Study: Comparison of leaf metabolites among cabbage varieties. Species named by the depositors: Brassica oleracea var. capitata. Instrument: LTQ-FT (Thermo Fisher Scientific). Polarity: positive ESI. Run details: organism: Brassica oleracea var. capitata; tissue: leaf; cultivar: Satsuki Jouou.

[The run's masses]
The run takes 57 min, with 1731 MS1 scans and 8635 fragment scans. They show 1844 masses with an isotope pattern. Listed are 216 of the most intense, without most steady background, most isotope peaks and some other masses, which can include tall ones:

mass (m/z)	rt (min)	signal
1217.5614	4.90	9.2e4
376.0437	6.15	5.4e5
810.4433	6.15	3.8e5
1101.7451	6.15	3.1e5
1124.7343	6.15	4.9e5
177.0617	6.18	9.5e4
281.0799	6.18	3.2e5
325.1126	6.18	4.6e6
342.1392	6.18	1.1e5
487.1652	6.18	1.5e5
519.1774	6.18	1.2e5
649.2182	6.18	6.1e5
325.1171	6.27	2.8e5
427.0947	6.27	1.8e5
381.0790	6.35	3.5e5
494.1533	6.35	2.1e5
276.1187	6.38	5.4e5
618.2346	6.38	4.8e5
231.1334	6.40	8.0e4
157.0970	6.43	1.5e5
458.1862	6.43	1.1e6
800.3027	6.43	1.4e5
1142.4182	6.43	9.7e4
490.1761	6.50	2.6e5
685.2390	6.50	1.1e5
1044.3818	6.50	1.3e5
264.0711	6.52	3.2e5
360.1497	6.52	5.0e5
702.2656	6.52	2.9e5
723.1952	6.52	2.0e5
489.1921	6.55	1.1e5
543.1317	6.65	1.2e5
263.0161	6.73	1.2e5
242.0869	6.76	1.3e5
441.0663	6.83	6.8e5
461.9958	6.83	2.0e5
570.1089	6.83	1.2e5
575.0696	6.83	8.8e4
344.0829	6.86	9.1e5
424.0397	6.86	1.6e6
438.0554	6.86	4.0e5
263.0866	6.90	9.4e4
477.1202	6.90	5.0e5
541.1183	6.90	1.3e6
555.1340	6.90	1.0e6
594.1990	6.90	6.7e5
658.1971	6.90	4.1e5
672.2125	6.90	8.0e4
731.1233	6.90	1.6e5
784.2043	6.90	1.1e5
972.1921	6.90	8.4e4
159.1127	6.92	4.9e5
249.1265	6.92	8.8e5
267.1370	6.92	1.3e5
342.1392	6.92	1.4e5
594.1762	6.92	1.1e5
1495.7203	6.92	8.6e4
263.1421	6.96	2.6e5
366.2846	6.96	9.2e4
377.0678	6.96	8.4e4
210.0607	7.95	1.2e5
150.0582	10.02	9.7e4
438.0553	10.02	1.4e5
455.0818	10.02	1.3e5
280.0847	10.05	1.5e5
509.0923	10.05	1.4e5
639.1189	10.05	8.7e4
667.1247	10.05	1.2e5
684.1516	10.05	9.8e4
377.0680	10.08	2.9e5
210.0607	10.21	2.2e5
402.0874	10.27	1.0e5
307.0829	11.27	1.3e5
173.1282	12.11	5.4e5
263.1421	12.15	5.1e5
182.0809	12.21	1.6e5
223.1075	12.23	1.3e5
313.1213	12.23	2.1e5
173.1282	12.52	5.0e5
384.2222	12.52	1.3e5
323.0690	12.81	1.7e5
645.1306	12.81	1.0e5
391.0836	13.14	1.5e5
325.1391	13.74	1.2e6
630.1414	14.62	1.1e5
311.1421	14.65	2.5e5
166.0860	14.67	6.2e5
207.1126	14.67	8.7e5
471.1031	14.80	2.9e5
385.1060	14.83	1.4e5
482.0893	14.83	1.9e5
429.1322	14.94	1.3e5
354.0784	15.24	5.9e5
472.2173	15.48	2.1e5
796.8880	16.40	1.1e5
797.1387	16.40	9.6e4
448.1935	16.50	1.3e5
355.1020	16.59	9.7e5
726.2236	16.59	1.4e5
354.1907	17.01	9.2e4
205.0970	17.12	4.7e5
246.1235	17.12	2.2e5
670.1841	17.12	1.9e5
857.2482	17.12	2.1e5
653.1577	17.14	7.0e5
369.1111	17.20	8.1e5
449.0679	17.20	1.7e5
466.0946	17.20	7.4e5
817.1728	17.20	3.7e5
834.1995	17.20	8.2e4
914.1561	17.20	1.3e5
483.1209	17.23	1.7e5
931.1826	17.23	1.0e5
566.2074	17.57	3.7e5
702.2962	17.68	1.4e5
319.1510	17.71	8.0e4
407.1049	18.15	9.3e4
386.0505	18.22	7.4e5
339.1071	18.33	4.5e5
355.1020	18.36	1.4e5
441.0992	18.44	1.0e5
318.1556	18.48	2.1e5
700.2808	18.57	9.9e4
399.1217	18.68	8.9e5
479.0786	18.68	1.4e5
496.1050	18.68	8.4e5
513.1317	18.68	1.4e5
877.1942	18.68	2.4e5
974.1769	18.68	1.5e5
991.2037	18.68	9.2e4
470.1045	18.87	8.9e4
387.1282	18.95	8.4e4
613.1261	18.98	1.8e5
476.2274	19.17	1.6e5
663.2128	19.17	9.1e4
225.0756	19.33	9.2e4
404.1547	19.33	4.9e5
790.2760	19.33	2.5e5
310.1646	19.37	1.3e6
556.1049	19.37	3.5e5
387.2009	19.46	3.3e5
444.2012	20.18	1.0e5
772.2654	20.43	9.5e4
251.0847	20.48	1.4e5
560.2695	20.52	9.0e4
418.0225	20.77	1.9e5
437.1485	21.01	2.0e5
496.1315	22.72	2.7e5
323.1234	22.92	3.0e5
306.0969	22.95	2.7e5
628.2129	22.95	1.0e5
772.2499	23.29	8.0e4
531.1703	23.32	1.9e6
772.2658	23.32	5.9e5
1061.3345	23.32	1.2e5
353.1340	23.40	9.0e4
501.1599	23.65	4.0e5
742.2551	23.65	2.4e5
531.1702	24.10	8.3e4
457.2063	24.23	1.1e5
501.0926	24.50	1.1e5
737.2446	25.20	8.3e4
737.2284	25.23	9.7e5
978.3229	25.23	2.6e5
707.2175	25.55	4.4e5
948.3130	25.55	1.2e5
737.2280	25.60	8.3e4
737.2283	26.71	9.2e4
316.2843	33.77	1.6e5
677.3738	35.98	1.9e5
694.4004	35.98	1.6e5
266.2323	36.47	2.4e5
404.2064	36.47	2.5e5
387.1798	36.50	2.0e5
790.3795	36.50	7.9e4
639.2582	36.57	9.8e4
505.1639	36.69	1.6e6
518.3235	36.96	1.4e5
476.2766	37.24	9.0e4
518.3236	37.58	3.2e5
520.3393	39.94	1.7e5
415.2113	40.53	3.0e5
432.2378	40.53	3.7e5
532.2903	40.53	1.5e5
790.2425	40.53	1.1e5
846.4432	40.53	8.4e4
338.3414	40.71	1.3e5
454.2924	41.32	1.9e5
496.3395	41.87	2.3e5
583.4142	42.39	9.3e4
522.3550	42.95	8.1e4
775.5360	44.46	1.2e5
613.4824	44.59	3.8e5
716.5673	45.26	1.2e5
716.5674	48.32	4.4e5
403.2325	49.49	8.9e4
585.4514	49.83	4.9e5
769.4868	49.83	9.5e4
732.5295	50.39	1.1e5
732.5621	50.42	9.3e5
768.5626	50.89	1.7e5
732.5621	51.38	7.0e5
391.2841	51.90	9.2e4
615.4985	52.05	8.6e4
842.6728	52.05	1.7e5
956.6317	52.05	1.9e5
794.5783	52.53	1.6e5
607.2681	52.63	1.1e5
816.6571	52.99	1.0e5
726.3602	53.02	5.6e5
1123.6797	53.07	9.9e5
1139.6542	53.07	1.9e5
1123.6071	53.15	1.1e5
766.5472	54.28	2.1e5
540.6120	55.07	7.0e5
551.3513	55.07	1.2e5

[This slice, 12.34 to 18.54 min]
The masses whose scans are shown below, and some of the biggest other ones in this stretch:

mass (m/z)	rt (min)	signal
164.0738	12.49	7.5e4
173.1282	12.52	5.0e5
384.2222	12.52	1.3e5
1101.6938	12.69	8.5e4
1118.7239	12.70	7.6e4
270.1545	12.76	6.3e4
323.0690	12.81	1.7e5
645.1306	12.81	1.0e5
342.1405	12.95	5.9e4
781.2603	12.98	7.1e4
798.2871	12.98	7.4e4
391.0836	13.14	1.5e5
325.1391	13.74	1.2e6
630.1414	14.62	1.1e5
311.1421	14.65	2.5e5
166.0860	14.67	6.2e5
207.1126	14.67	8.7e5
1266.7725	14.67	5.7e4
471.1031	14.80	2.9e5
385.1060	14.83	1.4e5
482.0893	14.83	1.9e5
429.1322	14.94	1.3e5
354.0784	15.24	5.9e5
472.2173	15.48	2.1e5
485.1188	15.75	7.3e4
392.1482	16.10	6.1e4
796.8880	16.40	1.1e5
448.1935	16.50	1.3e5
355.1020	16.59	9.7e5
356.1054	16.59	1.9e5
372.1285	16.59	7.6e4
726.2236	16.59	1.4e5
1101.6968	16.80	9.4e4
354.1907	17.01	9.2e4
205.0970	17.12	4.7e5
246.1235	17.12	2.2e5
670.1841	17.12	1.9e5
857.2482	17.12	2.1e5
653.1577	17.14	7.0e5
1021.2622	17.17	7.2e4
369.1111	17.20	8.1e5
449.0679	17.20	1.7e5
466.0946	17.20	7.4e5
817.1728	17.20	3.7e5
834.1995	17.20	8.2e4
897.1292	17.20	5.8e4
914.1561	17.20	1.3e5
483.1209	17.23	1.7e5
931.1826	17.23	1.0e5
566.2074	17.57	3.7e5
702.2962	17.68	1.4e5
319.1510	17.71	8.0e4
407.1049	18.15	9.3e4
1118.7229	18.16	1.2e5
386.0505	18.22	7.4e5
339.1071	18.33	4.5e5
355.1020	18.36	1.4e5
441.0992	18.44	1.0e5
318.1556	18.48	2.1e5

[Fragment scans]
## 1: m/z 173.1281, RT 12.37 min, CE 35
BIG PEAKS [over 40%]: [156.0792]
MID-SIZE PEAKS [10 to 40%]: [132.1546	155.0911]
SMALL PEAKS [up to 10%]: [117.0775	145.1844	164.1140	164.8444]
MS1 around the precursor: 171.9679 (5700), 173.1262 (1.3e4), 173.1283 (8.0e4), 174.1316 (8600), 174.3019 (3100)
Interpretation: Ion formula C8H17N2O2+; adduct and structure open. A better scan would help confirm this. Much of the strong signal is not assigned to this ion.

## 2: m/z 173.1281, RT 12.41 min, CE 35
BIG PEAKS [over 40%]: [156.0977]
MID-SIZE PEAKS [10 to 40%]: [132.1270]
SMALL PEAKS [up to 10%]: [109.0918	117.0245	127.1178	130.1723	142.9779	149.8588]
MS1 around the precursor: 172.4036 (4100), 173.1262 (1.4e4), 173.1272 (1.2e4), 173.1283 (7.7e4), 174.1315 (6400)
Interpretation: Ion formula C8H17N2O2+; adduct and structure open. A better scan would help confirm this.

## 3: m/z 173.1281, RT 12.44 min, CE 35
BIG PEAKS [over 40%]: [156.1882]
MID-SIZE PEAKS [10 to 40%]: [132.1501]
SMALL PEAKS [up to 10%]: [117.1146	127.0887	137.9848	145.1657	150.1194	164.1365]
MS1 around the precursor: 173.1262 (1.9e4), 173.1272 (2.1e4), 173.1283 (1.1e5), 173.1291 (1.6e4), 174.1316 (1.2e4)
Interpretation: Ion formula C8H17N2O2+; adduct and structure open. A better scan would help confirm this. Much of the strong signal is not assigned to this ion.

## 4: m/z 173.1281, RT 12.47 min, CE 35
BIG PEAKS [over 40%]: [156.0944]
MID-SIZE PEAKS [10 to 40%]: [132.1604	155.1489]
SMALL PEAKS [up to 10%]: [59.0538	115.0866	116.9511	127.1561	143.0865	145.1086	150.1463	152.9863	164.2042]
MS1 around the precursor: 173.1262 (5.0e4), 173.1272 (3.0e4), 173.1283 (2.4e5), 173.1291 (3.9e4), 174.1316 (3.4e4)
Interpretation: Ion formula C8H17N2O2+; adduct and structure open. A better scan would help confirm this. Much of the strong signal is not assigned to this ion.

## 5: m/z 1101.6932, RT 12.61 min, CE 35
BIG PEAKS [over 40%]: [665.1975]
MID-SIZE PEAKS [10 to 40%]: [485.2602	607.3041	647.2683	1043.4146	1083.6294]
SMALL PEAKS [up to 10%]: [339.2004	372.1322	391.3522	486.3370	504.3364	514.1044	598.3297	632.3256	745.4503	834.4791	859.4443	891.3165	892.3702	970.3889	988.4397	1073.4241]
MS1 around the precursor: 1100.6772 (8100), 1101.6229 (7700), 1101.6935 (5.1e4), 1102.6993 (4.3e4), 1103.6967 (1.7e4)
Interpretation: Tentatively Aureobasidin A, CCC(C)C1NC(=O)C2CCCN2C(=O)C(Cc2ccccc2)N(C)C(=O)C(Cc2ccccc2)NC(=O)C(C(C)C)N(C)C(=O)C(C(C)CC)OC(=O)C(C(C)(C)O)N(C)C(=O)C(CC(C)C)NC(=O)C(C(C)C)N(C)C1=O or a related isomer (C60H92N8O11, [M+H]+). A better scan would help confirm this. Estimated probability 0.52.

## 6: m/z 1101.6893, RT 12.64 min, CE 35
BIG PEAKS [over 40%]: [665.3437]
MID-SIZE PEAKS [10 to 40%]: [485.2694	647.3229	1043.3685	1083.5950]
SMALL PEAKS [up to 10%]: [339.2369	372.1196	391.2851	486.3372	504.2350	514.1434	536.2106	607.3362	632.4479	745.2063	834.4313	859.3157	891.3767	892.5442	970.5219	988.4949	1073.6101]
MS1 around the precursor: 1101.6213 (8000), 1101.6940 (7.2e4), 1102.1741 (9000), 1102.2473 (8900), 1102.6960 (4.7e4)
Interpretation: Tentatively Aureobasidin A, CCC(C)C1NC(=O)C2CCCN2C(=O)C(Cc2ccccc2)N(C)C(=O)C(Cc2ccccc2)NC(=O)C(C(C)C)N(C)C(=O)C(C(C)CC)OC(=O)C(C(C)(C)O)N(C)C(=O)C(CC(C)C)NC(=O)C(C(C)C)N(C)C1=O or a related isomer (C60H92N8O11, [M+H]+). A better scan would help confirm this. Estimated probability 0.52.

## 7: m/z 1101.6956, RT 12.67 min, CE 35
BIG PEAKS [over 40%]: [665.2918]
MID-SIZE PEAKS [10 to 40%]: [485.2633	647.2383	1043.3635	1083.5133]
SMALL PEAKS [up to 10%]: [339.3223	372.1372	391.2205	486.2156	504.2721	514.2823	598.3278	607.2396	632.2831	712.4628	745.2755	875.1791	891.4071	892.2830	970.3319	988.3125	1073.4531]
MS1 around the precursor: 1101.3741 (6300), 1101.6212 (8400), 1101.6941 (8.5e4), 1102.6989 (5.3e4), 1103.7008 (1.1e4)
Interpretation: Tentatively Aureobasidin A, CCC(C)C1NC(=O)C2CCCN2C(=O)C(Cc2ccccc2)N(C)C(=O)C(Cc2ccccc2)NC(=O)C(C(C)C)N(C)C(=O)C(C(C)CC)OC(=O)C(C(C)(C)O)N(C)C(=O)C(CC(C)C)NC(=O)C(C(C)C)N(C)C1=O or a related isomer (C60H92N8O11, [M+H]+). A better scan would help confirm this. Estimated probability 0.52.

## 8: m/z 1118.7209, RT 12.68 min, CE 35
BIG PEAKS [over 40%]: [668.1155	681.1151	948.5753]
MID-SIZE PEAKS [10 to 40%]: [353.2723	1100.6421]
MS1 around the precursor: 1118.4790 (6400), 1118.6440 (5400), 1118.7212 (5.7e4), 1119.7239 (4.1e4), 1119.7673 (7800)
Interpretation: Tentative composition C60H96N9O11+. This ion alone may not settle the call. Much of the strong signal is not assigned to this ion.

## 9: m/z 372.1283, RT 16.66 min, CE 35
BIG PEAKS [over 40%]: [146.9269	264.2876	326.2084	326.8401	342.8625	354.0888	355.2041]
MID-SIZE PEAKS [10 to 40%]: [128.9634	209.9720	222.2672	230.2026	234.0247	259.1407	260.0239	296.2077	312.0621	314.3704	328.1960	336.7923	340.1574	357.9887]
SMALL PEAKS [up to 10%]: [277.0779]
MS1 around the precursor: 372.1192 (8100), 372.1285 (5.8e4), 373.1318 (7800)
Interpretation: Ion formula C16H22NO9+; adduct and structure open. This ion alone may not settle the call. Much of the strong signal is not assigned to this ion.

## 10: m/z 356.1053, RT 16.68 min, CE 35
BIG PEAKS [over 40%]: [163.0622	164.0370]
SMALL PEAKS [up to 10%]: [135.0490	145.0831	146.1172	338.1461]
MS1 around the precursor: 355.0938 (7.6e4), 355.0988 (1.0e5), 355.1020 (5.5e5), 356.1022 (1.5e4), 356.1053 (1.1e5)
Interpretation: Ion formula C16H19O9+; adduct and structure open. The selected precursor is its M+1 isotope peak.

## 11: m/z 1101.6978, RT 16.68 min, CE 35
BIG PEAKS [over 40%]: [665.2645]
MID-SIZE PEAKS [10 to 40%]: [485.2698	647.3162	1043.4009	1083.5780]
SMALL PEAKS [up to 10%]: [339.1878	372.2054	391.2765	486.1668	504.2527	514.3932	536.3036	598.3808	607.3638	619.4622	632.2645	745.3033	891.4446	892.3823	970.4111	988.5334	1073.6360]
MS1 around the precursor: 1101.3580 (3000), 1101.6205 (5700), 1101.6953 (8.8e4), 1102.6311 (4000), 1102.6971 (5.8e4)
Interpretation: Tentatively Aureobasidin A, CCC(C)C1NC(=O)C2CCCN2C(=O)C(Cc2ccccc2)N(C)C(=O)C(Cc2ccccc2)NC(=O)C(C(C)C)N(C)C(=O)C(C(C)CC)OC(=O)C(C(C)(C)O)N(C)C(=O)C(CC(C)C)NC(=O)C(C(C)C)N(C)C1=O or a related isomer (C60H92N8O11, [M+H]+). A better scan would help confirm this. Estimated probability 0.52.

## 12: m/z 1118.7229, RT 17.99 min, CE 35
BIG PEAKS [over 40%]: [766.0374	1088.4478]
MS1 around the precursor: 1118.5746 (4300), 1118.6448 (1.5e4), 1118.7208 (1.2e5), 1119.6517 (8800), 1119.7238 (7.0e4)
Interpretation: Tentative composition C60H96N9O11+. This ion alone may not settle the call. Much of the strong signal is not assigned to this ion.

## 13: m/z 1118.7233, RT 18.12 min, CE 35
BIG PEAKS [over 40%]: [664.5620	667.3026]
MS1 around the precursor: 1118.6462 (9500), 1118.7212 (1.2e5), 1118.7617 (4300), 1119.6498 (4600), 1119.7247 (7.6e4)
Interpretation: Tentative composition C60H96N9O11+. This ion alone may not settle the call. Estimated probability 0.61.

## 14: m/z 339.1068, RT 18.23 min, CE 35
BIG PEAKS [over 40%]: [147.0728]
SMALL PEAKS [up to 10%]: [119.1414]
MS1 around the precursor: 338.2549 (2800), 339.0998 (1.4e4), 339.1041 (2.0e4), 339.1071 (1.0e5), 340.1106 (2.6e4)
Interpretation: Reads as siloxane background ion. A better scan would help confirm this. Estimated probability 0.93.

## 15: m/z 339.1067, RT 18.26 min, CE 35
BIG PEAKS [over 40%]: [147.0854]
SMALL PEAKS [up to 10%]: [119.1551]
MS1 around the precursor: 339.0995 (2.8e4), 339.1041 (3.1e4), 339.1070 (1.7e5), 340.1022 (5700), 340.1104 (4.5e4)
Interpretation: Reads as siloxane background ion. A better scan would help confirm this. Estimated probability 0.93.

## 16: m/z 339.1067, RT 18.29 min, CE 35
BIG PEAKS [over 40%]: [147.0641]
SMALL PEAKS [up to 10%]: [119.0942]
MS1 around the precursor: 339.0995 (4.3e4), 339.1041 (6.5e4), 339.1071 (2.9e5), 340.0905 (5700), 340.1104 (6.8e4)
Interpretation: Reads as siloxane background ion. A better scan would help confirm this. Estimated probability 0.93.

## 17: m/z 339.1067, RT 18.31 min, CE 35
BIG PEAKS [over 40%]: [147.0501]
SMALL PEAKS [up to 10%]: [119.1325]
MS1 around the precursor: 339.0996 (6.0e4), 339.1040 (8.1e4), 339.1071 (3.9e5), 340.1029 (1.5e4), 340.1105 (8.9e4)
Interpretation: Reads as siloxane background ion. A better scan would help confirm this. Estimated probability 0.93.

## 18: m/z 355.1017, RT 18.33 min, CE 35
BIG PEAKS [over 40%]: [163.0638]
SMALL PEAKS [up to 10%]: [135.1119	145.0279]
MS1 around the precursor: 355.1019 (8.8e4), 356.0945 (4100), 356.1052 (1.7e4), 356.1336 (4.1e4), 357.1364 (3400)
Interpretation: Ion formula C16H19O9+; adduct and structure open. A better scan would help confirm this. Much of the strong signal is not assigned to this ion.

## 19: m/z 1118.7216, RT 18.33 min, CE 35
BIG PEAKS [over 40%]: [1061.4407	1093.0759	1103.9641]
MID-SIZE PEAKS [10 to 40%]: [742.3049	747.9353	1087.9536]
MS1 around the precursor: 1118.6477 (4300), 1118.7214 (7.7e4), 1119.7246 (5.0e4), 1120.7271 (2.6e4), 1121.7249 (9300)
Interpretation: Tentative composition C60H96N9O11+. This ion alone may not settle the call. Much of the strong signal is not assigned to this ion.

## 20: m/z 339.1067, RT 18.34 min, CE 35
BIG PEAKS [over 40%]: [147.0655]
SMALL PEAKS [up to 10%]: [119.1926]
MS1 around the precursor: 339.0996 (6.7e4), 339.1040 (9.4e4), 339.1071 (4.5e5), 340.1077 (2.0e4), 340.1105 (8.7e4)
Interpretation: Reads as siloxane background ion. A better scan would help confirm this. Estimated probability 0.93.

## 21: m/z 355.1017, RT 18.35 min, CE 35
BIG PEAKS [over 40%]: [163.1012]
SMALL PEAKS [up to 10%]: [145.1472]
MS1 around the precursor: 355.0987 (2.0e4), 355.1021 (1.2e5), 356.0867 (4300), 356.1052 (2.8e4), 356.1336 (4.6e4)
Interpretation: Ion formula C16H19O9+; adduct and structure open. A better scan would help confirm this. Much of the strong signal is not assigned to this ion.

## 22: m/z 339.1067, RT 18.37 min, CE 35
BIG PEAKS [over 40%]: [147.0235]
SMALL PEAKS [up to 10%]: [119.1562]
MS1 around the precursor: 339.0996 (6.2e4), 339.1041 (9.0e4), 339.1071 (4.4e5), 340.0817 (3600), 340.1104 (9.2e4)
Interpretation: Reads as siloxane background ion. A better scan would help confirm this. Estimated probability 0.93.

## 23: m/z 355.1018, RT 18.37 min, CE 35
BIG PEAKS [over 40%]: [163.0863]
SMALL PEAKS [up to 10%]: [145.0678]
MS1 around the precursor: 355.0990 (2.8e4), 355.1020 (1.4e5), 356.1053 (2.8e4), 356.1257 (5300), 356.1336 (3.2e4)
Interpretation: Ion formula C16H19O9+; adduct and structure open. A better scan would help confirm this. Much of the strong signal is not assigned to this ion.

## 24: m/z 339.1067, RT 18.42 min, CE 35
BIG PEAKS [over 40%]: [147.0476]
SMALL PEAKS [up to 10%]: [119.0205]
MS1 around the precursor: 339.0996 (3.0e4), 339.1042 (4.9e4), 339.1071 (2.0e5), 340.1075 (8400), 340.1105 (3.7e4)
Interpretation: Reads as siloxane background ion. A better scan would help confirm this. Estimated probability 0.93.

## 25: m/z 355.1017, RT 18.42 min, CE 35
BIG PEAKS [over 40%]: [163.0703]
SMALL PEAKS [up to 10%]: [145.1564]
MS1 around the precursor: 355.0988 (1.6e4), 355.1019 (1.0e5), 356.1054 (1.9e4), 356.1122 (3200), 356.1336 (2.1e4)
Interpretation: Ion formula C16H19O9+; adduct and structure open. A better scan would help confirm this. Much of the strong signal is not assigned to this ion.

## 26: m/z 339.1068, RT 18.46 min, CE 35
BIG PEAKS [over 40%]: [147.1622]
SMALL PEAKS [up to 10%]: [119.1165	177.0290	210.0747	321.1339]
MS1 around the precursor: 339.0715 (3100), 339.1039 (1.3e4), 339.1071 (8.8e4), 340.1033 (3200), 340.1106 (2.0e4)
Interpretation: Reads as siloxane background ion. A better scan would help confirm this. Estimated probability 0.93.

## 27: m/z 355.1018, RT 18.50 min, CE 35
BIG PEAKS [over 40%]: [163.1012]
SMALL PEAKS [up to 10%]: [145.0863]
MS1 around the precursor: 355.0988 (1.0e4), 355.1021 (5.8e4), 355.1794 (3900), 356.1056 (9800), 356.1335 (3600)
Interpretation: Ion formula C16H19O9+; adduct and structure open. A better scan would help confirm this. Much of the strong signal is not assigned to this ion.

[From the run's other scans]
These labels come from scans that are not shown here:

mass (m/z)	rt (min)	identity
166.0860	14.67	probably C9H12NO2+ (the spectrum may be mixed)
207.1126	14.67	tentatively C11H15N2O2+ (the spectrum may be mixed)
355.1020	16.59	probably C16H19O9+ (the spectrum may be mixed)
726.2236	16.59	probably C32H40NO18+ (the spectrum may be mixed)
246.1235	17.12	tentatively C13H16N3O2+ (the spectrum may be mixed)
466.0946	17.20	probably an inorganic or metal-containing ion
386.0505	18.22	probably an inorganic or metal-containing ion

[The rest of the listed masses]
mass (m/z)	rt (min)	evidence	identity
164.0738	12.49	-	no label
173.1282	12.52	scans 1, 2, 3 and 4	probably C8H17N2O2+ (the spectrum may be mixed)
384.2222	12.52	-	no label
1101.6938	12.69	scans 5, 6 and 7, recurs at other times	tentatively Aureobasidin A or an isomer, C60H92N8O11 [M+H]+ (perhaps background, or a peak's tail)
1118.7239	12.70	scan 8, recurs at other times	tentatively C60H96N9O11+ (the spectrum may be mixed) (perhaps background, or a peak's tail)
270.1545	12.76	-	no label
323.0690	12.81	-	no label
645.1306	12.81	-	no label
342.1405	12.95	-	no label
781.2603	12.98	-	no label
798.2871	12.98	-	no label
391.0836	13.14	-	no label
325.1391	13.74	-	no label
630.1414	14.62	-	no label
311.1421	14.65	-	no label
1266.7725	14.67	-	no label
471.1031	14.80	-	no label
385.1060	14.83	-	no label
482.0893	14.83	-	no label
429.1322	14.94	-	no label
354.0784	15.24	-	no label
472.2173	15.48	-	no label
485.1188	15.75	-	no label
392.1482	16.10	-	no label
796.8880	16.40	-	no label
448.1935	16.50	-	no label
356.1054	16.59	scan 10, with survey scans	probably an isotope peak of 355.1020
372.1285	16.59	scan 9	probably C16H22NO9+ (the spectrum may be mixed)
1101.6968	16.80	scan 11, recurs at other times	tentatively Aureobasidin A or an isomer, C60H92N8O11 [M+H]+ (perhaps background, or a peak's tail)
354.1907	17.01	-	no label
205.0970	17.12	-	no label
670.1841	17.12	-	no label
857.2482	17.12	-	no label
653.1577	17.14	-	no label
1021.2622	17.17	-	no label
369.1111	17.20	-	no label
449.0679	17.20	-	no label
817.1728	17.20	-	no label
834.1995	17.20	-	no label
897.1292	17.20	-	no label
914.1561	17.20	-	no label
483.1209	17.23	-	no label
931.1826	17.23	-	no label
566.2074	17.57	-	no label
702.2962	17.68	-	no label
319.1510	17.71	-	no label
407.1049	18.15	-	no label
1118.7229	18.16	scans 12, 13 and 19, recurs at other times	tentatively C60H96N9O11+ (the spectrum may be mixed) (perhaps background, or a peak's tail)
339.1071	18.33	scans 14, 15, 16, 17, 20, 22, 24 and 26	probably a siloxane background ion
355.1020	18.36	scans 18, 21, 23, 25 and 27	probably C16H19O9+ (the spectrum may be mixed)
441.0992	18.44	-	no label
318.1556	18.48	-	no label